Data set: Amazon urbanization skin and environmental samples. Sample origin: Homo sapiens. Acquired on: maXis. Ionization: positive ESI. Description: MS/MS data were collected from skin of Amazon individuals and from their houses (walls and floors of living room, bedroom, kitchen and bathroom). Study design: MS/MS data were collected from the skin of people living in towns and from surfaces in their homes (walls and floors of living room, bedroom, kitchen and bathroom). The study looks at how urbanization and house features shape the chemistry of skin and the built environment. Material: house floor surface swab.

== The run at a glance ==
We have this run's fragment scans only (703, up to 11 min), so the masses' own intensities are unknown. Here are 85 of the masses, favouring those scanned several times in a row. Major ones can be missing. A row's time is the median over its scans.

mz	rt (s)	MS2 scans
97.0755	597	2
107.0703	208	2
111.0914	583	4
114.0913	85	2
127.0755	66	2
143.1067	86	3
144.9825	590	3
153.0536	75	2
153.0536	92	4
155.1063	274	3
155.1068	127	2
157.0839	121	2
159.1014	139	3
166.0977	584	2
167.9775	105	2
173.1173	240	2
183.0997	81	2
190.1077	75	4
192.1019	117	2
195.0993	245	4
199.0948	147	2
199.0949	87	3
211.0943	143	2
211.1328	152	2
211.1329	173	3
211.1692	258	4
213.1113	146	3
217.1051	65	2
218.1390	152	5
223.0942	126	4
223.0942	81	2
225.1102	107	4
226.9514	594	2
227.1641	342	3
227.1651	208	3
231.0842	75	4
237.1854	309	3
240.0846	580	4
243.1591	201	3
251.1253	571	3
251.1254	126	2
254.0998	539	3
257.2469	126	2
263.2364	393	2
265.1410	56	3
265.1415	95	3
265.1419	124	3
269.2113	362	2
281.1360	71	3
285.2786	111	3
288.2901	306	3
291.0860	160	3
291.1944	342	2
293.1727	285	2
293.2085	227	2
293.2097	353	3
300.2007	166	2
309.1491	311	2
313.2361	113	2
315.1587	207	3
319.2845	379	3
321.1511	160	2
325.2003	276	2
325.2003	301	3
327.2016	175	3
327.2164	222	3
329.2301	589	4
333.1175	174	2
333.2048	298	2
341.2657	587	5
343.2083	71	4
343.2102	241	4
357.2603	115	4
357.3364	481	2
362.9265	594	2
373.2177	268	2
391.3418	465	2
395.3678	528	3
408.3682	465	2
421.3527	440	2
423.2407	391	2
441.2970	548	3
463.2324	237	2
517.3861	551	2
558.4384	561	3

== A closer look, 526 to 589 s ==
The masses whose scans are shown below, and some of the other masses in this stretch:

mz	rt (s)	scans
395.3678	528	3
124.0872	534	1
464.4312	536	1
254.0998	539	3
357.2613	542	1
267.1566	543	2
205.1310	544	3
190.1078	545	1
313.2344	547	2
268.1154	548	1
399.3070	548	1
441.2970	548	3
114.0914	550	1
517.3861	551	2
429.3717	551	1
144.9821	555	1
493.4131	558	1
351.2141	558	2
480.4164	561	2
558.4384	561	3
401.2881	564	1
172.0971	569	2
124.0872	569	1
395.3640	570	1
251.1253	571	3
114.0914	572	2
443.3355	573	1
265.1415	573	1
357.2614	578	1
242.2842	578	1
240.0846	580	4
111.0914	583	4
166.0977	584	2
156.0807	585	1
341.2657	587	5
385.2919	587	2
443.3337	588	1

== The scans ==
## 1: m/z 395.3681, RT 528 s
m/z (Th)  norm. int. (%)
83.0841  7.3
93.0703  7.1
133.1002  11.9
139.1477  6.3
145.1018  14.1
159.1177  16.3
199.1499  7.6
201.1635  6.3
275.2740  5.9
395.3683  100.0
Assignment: Best ion formula, uncertain: C29H47+. Estimated probability 0.85. Class: Steroids and steroid derivatives.
Peak formulas, by exact mass: m/z 93.0703 C7H9+; m/z 133.1002 C10H13+; m/z 139.1477 C10H19+; m/z 145.1018 C11H13+; m/z 159.1177 C12H15+; m/z 201.1635 C15H21+; m/z 275.2740 C20H35+; m/z 395.3683 C29H47+ (precursor)
Candidates, with the chance of each: Ikshusterol, CCC(CCC(C)C1CCC2C3C(O)C=C4CC(O)CCC4(C)C3CCC12C)C(C)C as [M+H-2H2O]+ 13%; CCC(C=CC(C)C1CCC2C3CCC4=CC=CCC4(C)C3CCC12C)C(C)C as [M+H]+ 8%; CCC(CCC(C)C1CCC2C3C=CC4=CC=CCC4(C)C3CCC12C)C(C)C as [M+H]+ 6%; CCC(C=CC(C)C1CCC2C3CC=C4C=CCCC4(C)C3CCC12C)C(C)C as [M+H]+ 4%; not listed 69%

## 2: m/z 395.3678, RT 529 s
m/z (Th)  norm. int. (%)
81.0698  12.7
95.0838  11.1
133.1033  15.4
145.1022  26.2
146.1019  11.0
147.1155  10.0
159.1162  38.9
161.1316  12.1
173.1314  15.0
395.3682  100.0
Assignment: Best ion formula, uncertain: C29H47+.

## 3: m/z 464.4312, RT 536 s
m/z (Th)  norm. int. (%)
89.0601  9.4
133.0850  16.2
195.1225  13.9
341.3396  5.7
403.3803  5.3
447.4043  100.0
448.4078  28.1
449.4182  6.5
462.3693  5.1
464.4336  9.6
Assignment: Losses from the precursor: NH3 to 447.4043. Low-mass fragments fit 89.0601 C4H9O2+.

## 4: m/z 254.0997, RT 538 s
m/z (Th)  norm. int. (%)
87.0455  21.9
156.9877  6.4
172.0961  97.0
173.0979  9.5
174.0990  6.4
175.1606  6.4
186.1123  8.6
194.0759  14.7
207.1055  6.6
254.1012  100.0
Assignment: Ion C10H17NNaO5+, likely [M+Na]+ of C10H17NO5; structure open. A better scan would help confirm this. Estimated probability 0.72.
Peak formulas, by exact mass: m/z 172.0961 C8H14NO3+ (C2H3NaO2 lost); m/z 186.1123 C9H16NO3+ (CHNaO2 lost); m/z 254.1012 C10H17NNaO5+ (precursor)
Candidates for C10H17NO5 [M+Na]+, with the chance of each: 2-[acetyl(2-acetyloxyethyl)amino]ethyl acetate, CC(=O)OCCN(CCOC(C)=O)C(C)=O 30%; (2-acetamido-3-acetyloxybutyl) acetate, CC(=O)NC(COC(C)=O)C(C)OC(C)=O 3%; not listed 67%

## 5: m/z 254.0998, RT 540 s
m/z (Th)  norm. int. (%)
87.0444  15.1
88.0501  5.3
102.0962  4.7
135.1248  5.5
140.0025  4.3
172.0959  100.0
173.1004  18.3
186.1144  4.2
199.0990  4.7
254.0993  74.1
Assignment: Best ion formula, uncertain: C10H17NNaO5+. This ion alone may not settle the call. Estimated probability 0.68.
Peak formulas, by exact mass: m/z 87.0444 C4H7O2+; m/z 172.0959 C8H14NO3+ (C2H3NaO2 lost); m/z 254.0993 C10H17NNaO5+ (precursor)

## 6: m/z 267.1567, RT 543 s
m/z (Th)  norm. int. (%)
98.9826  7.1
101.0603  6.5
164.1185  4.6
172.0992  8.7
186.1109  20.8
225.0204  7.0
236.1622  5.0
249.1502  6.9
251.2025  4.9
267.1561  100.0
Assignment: Low-mass fragments fit 101.0603 C5H9O2+.

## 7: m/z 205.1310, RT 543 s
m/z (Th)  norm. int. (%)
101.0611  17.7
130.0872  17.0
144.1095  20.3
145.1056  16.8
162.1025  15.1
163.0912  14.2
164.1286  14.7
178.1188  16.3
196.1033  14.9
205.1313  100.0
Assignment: Best ion formula, uncertain: C10H18N2NaO+. The call may need more than this one scan.

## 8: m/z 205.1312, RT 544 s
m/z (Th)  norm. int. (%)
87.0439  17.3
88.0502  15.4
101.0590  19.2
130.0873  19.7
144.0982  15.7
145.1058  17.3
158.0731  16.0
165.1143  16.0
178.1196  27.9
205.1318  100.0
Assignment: Best ion formula, uncertain: C10H18N2NaO+. The call may need more than this one scan. Much of the strong signal is not assigned to this ion.

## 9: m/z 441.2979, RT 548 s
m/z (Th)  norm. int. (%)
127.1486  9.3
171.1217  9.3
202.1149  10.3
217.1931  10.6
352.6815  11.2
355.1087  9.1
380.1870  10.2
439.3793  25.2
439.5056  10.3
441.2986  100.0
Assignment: Ion formula C26H42NaO4+; adduct and structure open. This ion alone may not settle the call.

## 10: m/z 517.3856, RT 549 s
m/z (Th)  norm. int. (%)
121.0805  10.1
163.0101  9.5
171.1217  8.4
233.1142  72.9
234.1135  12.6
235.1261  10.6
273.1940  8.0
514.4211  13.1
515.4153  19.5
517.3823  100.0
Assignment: No annotation.

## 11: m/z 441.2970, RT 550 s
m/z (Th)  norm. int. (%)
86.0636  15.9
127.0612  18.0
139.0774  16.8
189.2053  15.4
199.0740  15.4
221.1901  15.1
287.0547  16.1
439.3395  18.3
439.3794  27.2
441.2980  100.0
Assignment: Best ion formula, uncertain: C26H42NaO4+. This ion alone may not settle the call. Much of the strong signal is not assigned to this ion.

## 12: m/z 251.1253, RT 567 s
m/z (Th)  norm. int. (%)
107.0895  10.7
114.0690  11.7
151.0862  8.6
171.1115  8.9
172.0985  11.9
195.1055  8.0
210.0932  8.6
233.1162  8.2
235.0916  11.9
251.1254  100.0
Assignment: Best ion formula, uncertain: C12H20NaO4+.

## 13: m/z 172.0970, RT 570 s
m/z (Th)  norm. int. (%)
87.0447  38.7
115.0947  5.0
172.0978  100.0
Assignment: Best ion formula, uncertain: C8H14NO3+. Estimated probability 0.66.
Peak formulas, by exact mass: m/z 87.0447 C4H7O2+ (C4H7NO lost); m/z 172.0978 C8H14NO3+ (precursor)

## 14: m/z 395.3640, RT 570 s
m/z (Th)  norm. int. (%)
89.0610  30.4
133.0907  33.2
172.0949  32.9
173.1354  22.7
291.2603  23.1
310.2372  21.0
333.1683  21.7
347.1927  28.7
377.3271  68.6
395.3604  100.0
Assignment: Best ion formula, uncertain: C24H47N2O2+. The call may need more than this one scan.

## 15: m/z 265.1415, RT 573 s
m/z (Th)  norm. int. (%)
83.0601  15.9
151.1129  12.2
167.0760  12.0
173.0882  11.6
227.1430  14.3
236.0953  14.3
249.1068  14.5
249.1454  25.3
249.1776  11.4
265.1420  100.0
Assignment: Low-mass fragments fit 83.0601 C4H7N2+.

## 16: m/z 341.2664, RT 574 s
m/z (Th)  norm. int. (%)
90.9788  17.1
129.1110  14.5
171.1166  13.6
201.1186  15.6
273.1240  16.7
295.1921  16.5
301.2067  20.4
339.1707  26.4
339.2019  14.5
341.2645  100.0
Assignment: Not annotated.

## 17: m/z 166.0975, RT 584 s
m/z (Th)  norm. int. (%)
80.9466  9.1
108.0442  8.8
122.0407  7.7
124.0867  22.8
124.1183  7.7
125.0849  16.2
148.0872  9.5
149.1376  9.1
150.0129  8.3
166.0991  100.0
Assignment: Losses from the precursor: H2O to 148.0872, C2H2O to 124.0867.

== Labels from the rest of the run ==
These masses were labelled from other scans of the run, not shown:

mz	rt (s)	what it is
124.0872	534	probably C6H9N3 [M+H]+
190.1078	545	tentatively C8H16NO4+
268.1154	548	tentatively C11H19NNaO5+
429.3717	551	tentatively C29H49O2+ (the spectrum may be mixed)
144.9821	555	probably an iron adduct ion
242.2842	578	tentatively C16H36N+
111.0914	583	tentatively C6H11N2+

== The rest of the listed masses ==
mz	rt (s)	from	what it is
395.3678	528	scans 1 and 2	tentatively C29H47+
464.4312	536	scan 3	unknown
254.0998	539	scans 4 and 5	probably C10H17NO5 [M+Na]+
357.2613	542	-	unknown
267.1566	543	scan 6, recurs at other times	unknown (perhaps background, or a peak's tail)
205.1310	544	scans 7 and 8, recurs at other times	tentatively C10H18N2NaO+ (perhaps background, or a peak's tail)
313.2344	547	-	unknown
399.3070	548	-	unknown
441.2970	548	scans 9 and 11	probably C26H42NaO4+
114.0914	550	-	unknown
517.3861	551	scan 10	unknown
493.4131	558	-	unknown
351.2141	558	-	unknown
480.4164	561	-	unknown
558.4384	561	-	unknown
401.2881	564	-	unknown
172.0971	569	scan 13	tentatively C8H14NO3+
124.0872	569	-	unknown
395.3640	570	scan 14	tentatively C24H47N2O2+
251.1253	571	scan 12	tentatively C12H20NaO4+
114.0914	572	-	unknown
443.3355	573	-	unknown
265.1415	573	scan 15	unknown
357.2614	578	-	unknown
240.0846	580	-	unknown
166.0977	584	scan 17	unknown
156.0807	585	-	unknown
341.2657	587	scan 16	unknown
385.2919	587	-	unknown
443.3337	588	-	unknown